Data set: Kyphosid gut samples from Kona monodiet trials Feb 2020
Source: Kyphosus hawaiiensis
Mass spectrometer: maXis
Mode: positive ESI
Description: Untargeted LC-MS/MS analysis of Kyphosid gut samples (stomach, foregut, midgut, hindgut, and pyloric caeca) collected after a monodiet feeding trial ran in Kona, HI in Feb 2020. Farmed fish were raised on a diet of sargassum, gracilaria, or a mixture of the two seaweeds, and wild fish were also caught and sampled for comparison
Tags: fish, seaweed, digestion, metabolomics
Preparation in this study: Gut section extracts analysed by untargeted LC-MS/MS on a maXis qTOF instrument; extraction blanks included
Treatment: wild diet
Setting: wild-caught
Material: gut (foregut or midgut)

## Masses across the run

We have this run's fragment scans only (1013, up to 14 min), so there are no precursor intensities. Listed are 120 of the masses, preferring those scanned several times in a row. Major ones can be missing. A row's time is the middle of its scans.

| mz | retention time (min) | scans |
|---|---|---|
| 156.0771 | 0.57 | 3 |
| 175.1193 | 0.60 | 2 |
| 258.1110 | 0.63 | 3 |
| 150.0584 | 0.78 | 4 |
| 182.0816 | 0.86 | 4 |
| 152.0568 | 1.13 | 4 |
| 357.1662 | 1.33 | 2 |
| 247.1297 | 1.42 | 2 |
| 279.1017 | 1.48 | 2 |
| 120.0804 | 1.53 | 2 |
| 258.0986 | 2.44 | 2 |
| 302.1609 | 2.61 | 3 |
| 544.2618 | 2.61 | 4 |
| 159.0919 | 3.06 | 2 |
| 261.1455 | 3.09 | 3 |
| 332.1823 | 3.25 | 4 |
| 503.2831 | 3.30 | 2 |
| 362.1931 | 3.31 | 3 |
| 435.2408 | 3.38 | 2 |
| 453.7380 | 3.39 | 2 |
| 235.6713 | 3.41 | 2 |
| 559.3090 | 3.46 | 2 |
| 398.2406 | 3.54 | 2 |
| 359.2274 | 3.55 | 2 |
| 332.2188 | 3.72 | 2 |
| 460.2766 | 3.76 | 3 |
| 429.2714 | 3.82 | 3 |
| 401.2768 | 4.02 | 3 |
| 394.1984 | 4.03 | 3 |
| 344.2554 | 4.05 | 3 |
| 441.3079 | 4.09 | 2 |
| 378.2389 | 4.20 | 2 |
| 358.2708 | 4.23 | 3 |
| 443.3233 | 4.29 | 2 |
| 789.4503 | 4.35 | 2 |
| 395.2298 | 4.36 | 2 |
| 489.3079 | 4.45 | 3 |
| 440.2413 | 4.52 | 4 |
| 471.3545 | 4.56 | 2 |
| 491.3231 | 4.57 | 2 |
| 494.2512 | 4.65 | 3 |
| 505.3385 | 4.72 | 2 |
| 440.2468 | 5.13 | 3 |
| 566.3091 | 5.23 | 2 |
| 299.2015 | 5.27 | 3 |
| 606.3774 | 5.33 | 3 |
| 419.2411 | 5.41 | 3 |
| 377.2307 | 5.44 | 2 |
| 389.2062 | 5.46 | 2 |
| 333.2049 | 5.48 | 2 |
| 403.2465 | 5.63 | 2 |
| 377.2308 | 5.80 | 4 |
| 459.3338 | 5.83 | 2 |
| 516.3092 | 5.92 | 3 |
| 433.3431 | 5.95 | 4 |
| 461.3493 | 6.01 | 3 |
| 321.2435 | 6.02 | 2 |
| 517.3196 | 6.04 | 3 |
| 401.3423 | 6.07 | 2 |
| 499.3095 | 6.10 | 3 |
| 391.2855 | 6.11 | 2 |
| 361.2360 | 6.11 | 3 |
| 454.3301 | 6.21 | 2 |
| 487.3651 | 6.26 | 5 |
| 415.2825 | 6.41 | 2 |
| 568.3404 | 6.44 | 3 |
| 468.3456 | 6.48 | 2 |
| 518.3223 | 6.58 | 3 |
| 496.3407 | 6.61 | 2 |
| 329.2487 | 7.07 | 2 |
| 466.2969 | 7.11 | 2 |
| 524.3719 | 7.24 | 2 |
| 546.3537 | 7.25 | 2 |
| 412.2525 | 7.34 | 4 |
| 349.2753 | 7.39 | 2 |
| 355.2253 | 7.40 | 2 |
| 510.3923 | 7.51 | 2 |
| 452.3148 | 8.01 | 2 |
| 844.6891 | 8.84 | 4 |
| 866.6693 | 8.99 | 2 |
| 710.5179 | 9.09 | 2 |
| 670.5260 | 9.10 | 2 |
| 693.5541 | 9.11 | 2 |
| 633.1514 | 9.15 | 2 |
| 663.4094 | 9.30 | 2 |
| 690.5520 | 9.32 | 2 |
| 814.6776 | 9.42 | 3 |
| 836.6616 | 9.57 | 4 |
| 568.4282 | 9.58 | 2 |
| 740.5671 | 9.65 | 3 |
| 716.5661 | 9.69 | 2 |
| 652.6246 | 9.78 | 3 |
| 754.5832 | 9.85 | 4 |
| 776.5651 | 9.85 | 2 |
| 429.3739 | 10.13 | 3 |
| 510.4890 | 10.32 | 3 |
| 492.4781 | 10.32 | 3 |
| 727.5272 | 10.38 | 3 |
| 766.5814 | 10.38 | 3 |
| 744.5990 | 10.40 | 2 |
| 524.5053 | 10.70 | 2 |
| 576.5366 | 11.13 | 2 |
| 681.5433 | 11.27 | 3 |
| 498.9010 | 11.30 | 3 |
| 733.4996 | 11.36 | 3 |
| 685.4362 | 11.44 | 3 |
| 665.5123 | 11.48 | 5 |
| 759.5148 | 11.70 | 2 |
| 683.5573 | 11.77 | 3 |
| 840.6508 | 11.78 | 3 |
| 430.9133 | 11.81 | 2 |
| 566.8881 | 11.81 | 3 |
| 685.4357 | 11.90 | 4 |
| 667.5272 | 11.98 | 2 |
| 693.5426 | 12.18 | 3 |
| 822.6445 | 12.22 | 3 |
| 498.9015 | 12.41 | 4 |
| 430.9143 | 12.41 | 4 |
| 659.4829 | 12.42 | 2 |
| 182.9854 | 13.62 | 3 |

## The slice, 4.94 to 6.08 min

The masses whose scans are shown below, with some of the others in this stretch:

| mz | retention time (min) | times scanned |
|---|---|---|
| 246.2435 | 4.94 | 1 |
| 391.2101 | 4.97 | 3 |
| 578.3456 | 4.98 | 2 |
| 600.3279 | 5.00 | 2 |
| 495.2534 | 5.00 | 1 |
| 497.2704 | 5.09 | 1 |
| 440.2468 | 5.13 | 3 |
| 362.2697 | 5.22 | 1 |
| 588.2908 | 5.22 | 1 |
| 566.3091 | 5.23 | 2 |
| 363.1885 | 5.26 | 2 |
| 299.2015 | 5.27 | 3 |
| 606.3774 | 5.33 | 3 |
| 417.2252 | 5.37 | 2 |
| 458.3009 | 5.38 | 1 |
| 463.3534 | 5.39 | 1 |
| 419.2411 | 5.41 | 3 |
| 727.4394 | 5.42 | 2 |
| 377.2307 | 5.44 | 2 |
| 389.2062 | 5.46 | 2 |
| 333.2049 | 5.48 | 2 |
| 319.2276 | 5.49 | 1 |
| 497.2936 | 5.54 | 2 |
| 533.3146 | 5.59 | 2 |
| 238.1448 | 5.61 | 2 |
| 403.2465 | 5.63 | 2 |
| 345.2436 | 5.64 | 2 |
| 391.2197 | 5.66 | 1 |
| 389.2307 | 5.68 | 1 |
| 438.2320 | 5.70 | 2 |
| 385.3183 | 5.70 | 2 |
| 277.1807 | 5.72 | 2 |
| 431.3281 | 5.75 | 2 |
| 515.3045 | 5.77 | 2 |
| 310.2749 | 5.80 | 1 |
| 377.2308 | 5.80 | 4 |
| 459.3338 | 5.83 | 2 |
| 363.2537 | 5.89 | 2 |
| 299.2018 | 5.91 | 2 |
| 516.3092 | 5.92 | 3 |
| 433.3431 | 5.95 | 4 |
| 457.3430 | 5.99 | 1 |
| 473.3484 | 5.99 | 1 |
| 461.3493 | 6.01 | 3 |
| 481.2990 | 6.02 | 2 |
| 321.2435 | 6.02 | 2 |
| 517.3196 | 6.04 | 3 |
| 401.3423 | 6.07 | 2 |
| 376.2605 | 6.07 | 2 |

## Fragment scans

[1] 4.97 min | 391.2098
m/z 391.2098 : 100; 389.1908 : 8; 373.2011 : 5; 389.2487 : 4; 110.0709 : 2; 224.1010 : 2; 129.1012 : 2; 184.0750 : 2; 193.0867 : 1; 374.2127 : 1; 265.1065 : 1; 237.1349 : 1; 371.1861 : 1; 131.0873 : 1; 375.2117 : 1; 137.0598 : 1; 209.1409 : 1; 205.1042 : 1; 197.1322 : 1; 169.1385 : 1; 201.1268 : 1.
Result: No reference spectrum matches. No confident formula. By mass alone: 137.0598 C8H9O2+, 110.0709 C5H8N3+. Commonly read as 110.0709 (histidine immonium), though other structures fit.

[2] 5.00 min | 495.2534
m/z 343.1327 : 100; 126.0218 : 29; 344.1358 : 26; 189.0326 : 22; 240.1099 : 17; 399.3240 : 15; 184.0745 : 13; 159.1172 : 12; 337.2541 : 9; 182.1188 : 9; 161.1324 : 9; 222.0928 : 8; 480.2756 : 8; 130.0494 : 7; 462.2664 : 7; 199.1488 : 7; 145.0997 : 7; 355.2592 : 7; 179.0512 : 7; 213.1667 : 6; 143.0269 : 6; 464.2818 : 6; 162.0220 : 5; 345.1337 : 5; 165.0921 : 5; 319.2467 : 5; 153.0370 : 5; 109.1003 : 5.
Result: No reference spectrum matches. No confident formula. By mass alone: 161.1324 C12H17+, 159.1172 C12H15+, 130.0494 C5H8NO3+.

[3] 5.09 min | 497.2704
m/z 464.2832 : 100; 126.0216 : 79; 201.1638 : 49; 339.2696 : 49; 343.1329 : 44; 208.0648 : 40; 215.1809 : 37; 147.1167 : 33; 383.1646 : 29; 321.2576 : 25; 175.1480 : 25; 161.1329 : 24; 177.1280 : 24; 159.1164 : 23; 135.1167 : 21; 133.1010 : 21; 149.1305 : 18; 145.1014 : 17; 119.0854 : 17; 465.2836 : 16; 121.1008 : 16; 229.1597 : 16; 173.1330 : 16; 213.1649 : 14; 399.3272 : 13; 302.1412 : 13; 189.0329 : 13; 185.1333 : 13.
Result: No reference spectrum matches. No confident formula. By mass alone: 161.1329 C12H17+, 159.1164 C12H15+, 147.1167 C11H15+, 145.1014 C11H13+, 135.1167 C10H15+, 133.1010 C10H13+, 121.1008 C9H13+, 119.0854 C9H11+.

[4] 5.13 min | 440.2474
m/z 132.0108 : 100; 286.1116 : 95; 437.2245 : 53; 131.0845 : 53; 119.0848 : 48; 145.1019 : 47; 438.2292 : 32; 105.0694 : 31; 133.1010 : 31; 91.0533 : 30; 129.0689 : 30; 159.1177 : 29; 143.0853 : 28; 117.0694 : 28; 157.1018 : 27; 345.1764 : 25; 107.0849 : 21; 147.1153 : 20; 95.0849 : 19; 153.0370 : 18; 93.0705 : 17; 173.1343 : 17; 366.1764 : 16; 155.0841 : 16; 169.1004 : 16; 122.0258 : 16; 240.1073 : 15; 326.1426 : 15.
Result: Likely formula C23H37NO5S ([M+H]+, ion C23H38NO5S+).
Possible structures (probability): 0.06 LTE4, CCCCCC=CCC=CC=CC=CC(SCC(N)C(=O)O)C(O)CCCC(=O)O as [M+H]+ | 0.05 14,15-LTE4 (LMFA03020033), CCCCCC(O)C(C=CC=CC=CCC=CCCCC(=O)O)SCC(N)C(=O)O as [M+H]+ | 0.03 eLTB3, CCCCCC=CCC(O)CC=CC=CC(SCC(N)C(=O)O)C(O)CCCC(=O)O as [M+H-H2O]+ | 0.86 something else
Fragment ions: 91.0533: C7H7+ | 93.0705: C7H9+ | 95.0849: C7H11+ | 105.0694: C8H9+ | 107.0849: C8H11+ | 117.0694: C9H9+ | 119.0848: C9H11+ | 129.0689: C10H9+ | 131.0845: C10H11+ | 132.0108: C4H6NO2S+ | 133.1010: C10H13+ | 143.0853: C11H11+ | 145.1019: C11H13+ | 153.0370: C8H9OS+ | 157.1018: C12H13+ | 169.1004: C13H13+ | 286.1116: C13H20NO4S+ loss of C10H18O | 326.1426: C16H24NO4S+ loss of C7H14O | 345.1764: C20H27NO2S+•

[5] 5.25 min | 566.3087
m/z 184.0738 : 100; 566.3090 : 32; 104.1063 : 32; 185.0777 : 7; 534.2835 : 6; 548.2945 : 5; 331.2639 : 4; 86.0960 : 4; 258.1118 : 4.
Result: Tentative composition C26H49NO10P+.
Fragment ions: 86.0960: C5H12N+ | 104.1063: C5H14NO+ | 184.0738: C5H15NO4P+ | 258.1118: C15H16NO3+ | 331.2639: C22H35O2+ | 534.2835: C25H45NO9P+ loss of CH4O | 566.3090: C26H49NO10P+ precursor

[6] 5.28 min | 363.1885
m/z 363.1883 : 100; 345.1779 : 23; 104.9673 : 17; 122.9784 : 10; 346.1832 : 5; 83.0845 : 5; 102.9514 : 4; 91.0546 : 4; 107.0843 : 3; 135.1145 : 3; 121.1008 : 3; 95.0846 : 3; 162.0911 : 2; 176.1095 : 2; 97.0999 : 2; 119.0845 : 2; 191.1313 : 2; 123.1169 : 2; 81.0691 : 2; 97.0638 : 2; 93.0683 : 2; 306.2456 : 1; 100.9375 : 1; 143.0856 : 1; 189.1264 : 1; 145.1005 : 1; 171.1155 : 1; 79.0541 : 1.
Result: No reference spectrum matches. No confident formula. Losses from the precursor: H2O to 345.1779. By mass alone: 145.1005 C11H13+, 143.0856 C11H11+, 123.1169 C9H15+, 121.1008 C9H13+, 91.0546 C7H7+. Commonly read as 91.0546 (benzyl or tropylium), though other structures fit.

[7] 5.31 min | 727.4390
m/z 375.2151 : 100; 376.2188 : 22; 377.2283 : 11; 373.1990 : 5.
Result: Tentative composition C40H64NaO10+.
Fragment ions: 377.2283: C20H34NaO5+

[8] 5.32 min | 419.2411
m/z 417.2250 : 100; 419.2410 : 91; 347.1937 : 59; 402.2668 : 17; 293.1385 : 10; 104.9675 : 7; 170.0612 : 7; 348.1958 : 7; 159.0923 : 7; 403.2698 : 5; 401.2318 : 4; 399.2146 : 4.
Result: Tentative composition C22H36NaO6+. A better scan would help confirm this.

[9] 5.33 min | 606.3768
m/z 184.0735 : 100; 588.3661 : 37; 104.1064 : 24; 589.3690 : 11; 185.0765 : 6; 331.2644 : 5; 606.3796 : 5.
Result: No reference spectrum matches. Ranked ion formulas (unconfirmed): C32H52N3O8+, score 0.53. If right, neutral C32H51N3O8, [M+H]+. Under C32H52N3O8+: assigned product ions: 588.3661 C32H50N3O7+, 104.1064 C5H14NO+. Losses from the precursor: H2O to 588.3661.

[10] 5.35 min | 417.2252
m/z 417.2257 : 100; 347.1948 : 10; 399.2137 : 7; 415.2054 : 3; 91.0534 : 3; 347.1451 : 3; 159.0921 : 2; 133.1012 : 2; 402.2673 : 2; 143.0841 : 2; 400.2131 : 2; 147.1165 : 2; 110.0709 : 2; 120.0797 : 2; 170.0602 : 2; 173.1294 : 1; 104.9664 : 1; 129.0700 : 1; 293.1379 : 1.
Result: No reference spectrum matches. Ranked ion formulas (unconfirmed): C19H33N2O8+, score 0.19. Losses from the precursor: H2O to 399.2137. By mass alone: 159.0921 C10H11N2+, 147.1165 C11H15+, 133.1012 C10H13+, 129.0700 C10H9+, 110.0709 C5H8N3+. Commonly read as 159.0921 (tryptophan immonium), 110.0709 (histidine immonium), though other structures fit.

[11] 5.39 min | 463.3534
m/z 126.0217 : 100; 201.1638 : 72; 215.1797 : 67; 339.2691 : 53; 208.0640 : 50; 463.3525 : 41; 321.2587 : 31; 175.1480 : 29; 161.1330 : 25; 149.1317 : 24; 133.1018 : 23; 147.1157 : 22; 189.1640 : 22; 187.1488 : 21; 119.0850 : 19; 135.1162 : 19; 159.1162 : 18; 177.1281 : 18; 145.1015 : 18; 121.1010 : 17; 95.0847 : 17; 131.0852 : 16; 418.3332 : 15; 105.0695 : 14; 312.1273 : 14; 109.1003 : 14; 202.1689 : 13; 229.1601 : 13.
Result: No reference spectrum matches. No confident formula. By mass alone: 161.1330 C12H17+, 159.1162 C12H15+, 149.1317 C11H17+, 145.1015 C11H13+, 135.1162 C10H15+, 131.0852 C10H11+, 121.1010 C9H13+, 119.0850 C9H11+, 105.0695 C8H9+.

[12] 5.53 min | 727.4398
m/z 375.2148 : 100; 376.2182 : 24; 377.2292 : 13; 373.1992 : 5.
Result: Tentative composition C40H64NaO10+.
Fragment ions: 377.2292: C20H34NaO5+

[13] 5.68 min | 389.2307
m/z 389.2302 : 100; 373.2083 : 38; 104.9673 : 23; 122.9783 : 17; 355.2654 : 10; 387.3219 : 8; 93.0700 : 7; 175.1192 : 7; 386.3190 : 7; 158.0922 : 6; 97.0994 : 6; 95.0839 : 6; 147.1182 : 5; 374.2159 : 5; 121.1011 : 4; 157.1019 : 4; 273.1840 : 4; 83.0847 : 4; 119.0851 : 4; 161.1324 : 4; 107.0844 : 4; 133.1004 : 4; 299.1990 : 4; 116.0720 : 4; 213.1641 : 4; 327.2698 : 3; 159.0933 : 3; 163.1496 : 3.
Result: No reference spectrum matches. No confident formula. By mass alone: 161.1324 C12H17+, 158.0922 C6H12N3O2+, 133.1004 C10H13+, 121.1011 C9H13+, 119.0851 C9H11+, 93.0700 C7H9+, 83.0847 C6H11+.

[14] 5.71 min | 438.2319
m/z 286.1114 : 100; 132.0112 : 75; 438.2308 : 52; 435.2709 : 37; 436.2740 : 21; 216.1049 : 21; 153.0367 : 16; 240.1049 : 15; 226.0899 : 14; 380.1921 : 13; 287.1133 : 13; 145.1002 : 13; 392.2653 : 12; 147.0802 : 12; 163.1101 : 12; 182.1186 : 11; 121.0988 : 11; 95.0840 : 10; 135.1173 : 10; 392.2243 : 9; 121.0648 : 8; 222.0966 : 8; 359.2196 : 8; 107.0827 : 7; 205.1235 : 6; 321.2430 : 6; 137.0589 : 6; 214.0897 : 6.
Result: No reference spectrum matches. No confident formula. By mass alone: 135.1173 C10H15+, 121.0648 C8H9O+.

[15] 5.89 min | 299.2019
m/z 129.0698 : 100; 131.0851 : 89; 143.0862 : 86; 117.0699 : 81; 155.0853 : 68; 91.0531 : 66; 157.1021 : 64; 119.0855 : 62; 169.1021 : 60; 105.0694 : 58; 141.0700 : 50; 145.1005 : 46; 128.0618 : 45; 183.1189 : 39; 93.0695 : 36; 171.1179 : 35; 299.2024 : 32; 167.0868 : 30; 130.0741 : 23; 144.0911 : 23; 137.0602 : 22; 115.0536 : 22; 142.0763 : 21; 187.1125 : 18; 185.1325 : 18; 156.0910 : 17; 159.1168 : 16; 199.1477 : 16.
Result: Composition C20H27O2+; not identified further.
Fragment ions: 91.0531: C7H7+ | 93.0695: C7H9+ | 105.0694: C8H9+ loss of C12H18O2 | 115.0536: C9H7+ loss of C11H20O2 | 117.0699: C9H9+ loss of C11H18O2 | 119.0855: C9H11+ loss of C11H16O2 | 128.0618: C10H8+• | 129.0698: C10H9+ loss of C10H18O2 | 131.0851: C10H11+ loss of C10H16O2 | 137.0602: C8H9O2+ loss of C12H18 | 141.0700: C11H9+ loss of C9H18O2 | 143.0862: C11H11+ loss of C9H16O2 | 145.1005: C11H13+ loss of C9H14O2 | 155.0853: C12H11+ loss of C8H16O2 | 159.1168: C12H15+ loss of C8H12O2 | 185.1325: C14H17+ loss of C6H10O2 | 199.1477: C15H19+ loss of C5H8O2 | 299.2024: C20H27O2+ precursor

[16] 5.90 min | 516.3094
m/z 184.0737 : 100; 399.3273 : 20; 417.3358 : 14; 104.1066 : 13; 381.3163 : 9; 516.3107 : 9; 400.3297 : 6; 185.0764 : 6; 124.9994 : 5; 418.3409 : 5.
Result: LPC 18:4, C26H46NO7P, [M+H]+; lysophosphatidylcholine by its class-specific fragments.
Fragment ions: 104.1066: C5H14NO+ | 124.9994: C2H6O4P+ | 184.0737: C5H15NO4P+ | 516.3107: C26H47NO7P+ precursor

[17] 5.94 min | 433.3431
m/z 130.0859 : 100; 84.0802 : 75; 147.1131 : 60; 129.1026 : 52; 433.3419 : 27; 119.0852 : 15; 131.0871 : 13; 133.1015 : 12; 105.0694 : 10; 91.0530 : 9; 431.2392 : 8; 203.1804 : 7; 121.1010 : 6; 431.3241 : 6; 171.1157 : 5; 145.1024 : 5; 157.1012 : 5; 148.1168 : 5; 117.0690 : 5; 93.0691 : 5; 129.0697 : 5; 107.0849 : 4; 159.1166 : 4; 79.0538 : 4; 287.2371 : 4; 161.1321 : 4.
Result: [M+H]+ of FA 20:4 amide of lysine, C26H44N2O3.
Fragment ions: 79.0538: C6H7+ | 84.0802: C5H10N+ | 93.0691: C7H9+ | 105.0694: C8H9+ | 107.0849: C8H11+ | 117.0690: C9H9+ | 119.0852: C9H11+ | 121.1010: C9H13+ | 129.0697: C10H9+ | 129.1026: C6H13N2O+ | 130.0859: C6H12NO2+ | 133.1015: C10H13+ | 147.1131: C6H15N2O2+ | 157.1012: C12H13+ | 159.1166: C12H15+ | 161.1321: C12H17+ | 171.1157: C13H15+ | 287.2371: C20H31O+ loss of C6H14N2O2 | 433.3419: C26H45N2O3+ precursor

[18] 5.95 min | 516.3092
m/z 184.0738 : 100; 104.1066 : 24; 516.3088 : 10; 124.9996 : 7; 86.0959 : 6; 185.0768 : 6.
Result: lysophosphatidylcholine; LPC 18:4; C26H46NO7P; [M+H]+.
Fragment ions: 86.0959: C5H12N+ | 104.1066: C5H14NO+ | 124.9996: C2H6O4P+ | 184.0738: C5H15NO4P+ | 516.3088: C26H47NO7P+ precursor

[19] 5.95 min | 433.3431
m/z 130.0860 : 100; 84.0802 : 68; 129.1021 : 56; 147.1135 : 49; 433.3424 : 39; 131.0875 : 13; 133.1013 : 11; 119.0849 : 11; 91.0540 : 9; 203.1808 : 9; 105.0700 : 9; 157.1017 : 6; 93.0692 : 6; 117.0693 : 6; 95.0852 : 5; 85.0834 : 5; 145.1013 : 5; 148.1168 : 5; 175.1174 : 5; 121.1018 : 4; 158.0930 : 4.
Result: [M+H]+ of FA 20:4 amide of lysine, C26H44N2O3.
Fragment ions: 84.0802: C5H10N+ | 91.0540: C7H7+ | 93.0692: C7H9+ | 95.0852: C7H11+ | 105.0700: C8H9+ | 117.0693: C9H9+ | 119.0849: C9H11+ | 121.1018: C9H13+ | 129.1021: C6H13N2O+ | 130.0860: C6H12NO2+ | 133.1013: C10H13+ | 145.1013: C11H13+ | 147.1135: C6H15N2O2+ | 157.1017: C12H13+ | 433.3424: C26H45N2O3+ precursor

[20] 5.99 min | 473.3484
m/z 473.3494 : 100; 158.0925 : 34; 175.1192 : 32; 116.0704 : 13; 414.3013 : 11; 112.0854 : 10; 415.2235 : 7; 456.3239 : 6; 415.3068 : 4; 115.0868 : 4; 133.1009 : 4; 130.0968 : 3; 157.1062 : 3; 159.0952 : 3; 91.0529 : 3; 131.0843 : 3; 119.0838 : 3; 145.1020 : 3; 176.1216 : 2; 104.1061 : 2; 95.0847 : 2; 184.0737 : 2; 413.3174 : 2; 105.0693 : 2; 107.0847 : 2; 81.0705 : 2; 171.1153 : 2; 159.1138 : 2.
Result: Likely formula C27H44N4O3 ([M+H]+, ion C27H45N4O3+).
Fragment ions: 81.0705: C6H9+ | 95.0847: C7H11+ | 104.1061: C5H14NO+ | 105.0693: C8H9+ | 107.0847: C8H11+ | 115.0868: C5H11N2O+ | 116.0704: C5H10NO2+ | 130.0968: C5H12N3O+ | 133.1009: C10H13+ | 158.0925: C6H12N3O2+ | 175.1192: C6H15N4O2+ | 413.3174: C26H41N2O2+ loss of CH4N2O | 414.3013: C26H40NO3+ loss of CH5N3 | 473.3494: C27H45N4O3+ precursor

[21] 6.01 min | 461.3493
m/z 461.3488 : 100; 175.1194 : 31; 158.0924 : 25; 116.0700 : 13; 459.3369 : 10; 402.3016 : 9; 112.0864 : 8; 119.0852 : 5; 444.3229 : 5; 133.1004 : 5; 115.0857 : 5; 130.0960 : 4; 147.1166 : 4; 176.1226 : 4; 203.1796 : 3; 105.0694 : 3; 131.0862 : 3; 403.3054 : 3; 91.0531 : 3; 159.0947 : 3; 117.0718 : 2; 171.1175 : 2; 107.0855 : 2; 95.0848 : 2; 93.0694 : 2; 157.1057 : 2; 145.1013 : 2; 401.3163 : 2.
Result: [M+H]+ of FA 20:4 amide of arginine, C26H44N4O3; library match, given at the level the spectrum supports. Belongs to N-acyl amide.
Fragment ions: 91.0531: C7H7+ | 93.0694: C7H9+ | 95.0848: C7H11+ | 105.0694: C8H9+ | 107.0855: C8H11+ | 112.0864: C5H10N3+ | 115.0857: C5H11N2O+ | 116.0700: C5H10NO2+ | 119.0852: C9H11+ | 131.0862: C10H11+ | 133.1004: C10H13+ | 145.1013: C11H13+ | 147.1166: C11H15+ | 158.0924: C6H12N3O2+ | 171.1175: C13H15+ | 175.1194: C6H15N4O2+ | 203.1796: C15H23+ | 401.3163: C25H41N2O2+ loss of CH4N2O | 444.3229: C26H42N3O3+ loss of NH3 | 461.3488: C26H45N4O3+ precursor

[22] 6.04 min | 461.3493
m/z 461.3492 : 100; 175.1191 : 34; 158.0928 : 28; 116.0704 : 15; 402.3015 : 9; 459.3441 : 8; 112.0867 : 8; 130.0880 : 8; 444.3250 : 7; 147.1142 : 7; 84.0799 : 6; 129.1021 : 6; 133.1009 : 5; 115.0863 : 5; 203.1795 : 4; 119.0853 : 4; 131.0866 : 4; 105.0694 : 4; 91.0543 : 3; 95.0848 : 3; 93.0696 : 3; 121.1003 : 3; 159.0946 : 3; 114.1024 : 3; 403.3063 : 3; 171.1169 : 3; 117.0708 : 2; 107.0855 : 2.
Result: [M+H]+ of FA 20:4 amide of arginine, C26H44N4O3; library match, given at the level the spectrum supports. Belongs to N-acyl amide.
Fragment ions: 91.0543: C7H7+ | 93.0696: C7H9+ | 95.0848: C7H11+ | 105.0694: C8H9+ | 107.0855: C8H11+ | 112.0867: C5H10N3+ | 114.1024: C5H12N3+ | 115.0863: C5H11N2O+ | 116.0704: C5H10NO2+ | 119.0853: C9H11+ | 121.1003: C9H13+ | 133.1009: C10H13+ | 158.0928: C6H12N3O2+ | 171.1169: C13H15+ | 175.1191: C6H15N4O2+ | 203.1795: C15H23+ | 402.3015: C25H40NO3+ loss of CH5N3

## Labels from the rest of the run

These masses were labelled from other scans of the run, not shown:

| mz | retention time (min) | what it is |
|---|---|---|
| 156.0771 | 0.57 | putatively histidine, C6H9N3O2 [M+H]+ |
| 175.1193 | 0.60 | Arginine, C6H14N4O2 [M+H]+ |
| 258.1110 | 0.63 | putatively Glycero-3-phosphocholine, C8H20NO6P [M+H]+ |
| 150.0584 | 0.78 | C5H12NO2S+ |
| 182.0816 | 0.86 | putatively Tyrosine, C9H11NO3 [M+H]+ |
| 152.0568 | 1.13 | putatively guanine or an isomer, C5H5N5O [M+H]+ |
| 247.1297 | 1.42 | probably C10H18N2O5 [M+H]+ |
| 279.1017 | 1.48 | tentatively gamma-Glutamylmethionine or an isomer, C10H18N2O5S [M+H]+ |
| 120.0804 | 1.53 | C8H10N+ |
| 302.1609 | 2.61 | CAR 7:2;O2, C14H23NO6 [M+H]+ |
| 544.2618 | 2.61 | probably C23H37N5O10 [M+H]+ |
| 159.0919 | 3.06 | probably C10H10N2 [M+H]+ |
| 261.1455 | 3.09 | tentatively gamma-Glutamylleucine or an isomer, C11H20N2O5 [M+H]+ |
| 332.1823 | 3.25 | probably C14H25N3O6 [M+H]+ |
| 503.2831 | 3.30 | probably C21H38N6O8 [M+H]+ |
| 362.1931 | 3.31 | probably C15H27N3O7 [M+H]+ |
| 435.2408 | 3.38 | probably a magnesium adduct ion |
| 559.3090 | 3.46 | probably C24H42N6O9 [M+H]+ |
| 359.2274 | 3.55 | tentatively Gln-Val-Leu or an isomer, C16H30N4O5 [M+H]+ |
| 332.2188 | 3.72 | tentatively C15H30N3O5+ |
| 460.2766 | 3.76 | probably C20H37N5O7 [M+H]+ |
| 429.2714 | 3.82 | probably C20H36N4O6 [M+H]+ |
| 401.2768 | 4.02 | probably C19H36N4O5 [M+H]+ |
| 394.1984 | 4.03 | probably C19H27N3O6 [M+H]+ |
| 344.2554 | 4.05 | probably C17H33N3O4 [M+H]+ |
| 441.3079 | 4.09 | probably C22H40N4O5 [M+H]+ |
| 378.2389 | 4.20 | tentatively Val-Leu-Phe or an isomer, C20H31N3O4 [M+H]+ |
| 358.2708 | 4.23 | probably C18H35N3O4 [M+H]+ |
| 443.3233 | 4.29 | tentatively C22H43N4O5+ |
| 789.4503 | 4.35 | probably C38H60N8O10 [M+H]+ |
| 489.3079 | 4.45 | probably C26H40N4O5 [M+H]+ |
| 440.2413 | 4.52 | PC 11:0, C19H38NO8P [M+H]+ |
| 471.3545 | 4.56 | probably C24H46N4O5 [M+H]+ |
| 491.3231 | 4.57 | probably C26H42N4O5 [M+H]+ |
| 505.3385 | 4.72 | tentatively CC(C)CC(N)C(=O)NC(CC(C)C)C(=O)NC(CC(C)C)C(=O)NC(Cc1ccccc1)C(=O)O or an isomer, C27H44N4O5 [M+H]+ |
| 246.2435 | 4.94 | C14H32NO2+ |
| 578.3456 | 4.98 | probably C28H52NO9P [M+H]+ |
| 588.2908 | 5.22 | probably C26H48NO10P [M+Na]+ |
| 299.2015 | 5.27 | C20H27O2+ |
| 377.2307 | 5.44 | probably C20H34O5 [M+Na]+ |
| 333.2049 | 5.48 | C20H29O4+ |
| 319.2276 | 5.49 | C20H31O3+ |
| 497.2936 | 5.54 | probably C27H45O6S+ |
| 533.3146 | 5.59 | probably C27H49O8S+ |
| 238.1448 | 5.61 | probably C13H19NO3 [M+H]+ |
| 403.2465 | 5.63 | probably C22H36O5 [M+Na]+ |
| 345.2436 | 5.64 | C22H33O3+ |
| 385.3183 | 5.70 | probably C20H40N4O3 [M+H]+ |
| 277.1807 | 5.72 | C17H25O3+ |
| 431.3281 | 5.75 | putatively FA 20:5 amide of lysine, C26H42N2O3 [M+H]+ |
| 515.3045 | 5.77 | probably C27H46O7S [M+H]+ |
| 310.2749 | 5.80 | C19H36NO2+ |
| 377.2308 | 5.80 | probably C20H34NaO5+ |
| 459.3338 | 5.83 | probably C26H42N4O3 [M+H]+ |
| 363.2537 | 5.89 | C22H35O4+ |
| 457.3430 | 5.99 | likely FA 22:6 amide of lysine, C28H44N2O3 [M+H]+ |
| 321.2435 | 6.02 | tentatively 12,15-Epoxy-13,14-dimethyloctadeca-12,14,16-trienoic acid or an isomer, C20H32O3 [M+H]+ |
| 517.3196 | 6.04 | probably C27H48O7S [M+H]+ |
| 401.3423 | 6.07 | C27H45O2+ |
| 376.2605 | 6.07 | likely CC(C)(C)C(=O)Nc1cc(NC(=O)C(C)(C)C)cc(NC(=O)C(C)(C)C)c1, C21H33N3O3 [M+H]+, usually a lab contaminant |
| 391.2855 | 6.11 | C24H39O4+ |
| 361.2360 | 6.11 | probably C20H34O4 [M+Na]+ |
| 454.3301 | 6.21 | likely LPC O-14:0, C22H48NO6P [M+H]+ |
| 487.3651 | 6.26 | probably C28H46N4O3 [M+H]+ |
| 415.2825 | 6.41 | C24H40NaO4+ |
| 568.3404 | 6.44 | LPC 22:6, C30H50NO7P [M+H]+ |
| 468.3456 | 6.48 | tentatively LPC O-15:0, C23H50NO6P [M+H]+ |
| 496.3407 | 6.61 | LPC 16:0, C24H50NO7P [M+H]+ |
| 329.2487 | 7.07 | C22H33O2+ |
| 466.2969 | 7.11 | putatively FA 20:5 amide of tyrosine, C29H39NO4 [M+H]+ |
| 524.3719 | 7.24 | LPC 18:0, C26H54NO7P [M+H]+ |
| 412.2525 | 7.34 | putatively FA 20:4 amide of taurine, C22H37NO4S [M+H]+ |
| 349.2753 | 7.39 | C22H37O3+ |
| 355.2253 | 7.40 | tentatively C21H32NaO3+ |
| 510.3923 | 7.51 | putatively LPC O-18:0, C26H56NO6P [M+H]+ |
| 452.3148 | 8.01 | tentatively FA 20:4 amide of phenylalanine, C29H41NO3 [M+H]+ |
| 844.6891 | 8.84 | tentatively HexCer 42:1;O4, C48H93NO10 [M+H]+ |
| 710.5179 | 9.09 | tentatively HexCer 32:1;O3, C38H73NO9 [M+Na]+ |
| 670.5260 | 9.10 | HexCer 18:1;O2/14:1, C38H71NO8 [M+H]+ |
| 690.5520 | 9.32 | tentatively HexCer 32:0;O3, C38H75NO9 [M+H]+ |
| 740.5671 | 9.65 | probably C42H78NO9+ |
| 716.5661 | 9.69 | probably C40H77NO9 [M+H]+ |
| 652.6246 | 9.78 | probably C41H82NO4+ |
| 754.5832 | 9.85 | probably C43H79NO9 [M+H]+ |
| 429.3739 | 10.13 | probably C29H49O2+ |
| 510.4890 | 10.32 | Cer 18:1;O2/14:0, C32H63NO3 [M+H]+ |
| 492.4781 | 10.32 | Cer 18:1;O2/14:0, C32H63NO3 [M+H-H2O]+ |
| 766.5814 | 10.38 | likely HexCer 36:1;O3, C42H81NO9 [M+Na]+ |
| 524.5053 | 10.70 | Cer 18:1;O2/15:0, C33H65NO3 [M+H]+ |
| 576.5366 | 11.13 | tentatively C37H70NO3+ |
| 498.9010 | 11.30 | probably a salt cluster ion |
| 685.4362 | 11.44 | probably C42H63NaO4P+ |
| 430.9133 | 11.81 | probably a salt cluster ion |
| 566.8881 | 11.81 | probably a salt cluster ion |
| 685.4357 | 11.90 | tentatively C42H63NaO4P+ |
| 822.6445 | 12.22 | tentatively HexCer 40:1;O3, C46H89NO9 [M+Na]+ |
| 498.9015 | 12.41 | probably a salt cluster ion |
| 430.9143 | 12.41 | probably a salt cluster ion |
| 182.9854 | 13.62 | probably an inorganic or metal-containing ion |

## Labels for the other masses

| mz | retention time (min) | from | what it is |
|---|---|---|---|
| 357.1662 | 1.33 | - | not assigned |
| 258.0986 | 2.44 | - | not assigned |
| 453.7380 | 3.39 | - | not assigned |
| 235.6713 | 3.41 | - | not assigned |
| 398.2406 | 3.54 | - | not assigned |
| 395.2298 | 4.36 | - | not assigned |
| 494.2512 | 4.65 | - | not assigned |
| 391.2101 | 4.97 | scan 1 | not assigned |
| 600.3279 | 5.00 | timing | probably [M+Na]+ of the molecule that gives 578.3456 (C28H52NO9P) |
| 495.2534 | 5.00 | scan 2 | not assigned |
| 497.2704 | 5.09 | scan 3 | not assigned |
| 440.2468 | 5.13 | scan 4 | probably C23H37NO5S [M+H]+ |
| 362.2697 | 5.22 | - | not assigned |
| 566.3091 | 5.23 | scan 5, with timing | probably [M+H]+ of the molecule that gives 588.2908 (C26H48NO10P) |
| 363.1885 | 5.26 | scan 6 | not assigned |
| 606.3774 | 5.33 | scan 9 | not assigned |
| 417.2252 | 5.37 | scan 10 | not assigned |
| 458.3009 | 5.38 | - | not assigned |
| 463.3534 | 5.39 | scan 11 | not assigned |
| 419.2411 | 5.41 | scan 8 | tentatively C22H36NaO6+ |
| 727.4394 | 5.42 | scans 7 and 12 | tentatively C40H64NaO10+ |
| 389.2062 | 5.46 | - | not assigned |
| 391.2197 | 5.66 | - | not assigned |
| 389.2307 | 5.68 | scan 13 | not assigned |
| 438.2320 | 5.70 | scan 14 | not assigned |
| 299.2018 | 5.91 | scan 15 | C20H27O2+ |
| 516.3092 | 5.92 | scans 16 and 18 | LPC 18:4, C26H46NO7P [M+H]+ |
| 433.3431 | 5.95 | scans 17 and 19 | FA 20:4 amide of lysine, C26H44N2O3 [M+H]+ |
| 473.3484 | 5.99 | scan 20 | probably C27H44N4O3 [M+H]+ |
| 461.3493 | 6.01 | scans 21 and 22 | putatively FA 20:4 amide of arginine, C26H44N4O3 [M+H]+ |
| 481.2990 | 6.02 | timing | probably [M+H-2H2O]+ of the molecule that gives 517.3196 (C27H48O7S) |
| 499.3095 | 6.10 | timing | probably [M+H-H2O]+ of the molecule that gives 517.3196 (C27H48O7S) |
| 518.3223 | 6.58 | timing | probably [M+Na]+ of the molecule that gives 496.3407 (LPC 16:0) |
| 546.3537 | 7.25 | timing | probably [M+Na]+ of the molecule that gives 524.3719 (LPC 18:0) |
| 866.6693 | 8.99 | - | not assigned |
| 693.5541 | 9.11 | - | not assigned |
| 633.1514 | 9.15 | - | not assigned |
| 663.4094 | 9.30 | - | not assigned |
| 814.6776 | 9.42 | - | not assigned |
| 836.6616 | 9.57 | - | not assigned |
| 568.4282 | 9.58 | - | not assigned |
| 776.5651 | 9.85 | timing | probably [M+Na]+ of the molecule that gives 754.5832 (C43H79NO9) |
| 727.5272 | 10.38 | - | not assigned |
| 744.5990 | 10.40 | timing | probably [M+H]+ of the molecule that gives 766.5814 (likely HexCer 36:1;O3) |
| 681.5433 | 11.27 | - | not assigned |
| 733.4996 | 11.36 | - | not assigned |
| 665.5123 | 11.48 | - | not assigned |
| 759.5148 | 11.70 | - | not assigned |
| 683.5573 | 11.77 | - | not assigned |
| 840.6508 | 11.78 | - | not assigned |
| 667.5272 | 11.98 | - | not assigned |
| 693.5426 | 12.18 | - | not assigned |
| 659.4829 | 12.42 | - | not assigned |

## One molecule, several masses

- At 4.98 min, 2 masses probably come from one molecule, C28H52NO9P: 578.3456 [M+H]+ and 600.3279 [M+Na]+.
- At 5.22 min, 2 masses probably come from one molecule, C26H48NO10P: 588.2908 [M+Na]+ and 566.3091 [M+H]+.
- At 6.04 min, 3 masses probably come from one molecule, C27H48O7S: 517.3196 [M+H]+, 499.3095 [M+H-H2O]+ and 481.2990 [M+H-2H2O]+.
- At 6.61 min, 2 masses probably come from one molecule, LPC 16:0 (C24H50NO7P): 496.3407 [M+H]+ and 518.3223 [M+Na]+.
- At 7.24 min, 2 masses probably come from one molecule, LPC 18:0 (C26H54NO7P): 524.3719 [M+H]+ and 546.3537 [M+Na]+.
- At 9.85 min, 2 masses probably come from one molecule, C43H79NO9: 754.5832 [M+H]+ and 776.5651 [M+Na]+.
- At 10.38 min, 2 masses probably come from one molecule, likely HexCer 36:1;O3 (C42H81NO9): 766.5814 [M+Na]+ and 744.5990 [M+H]+.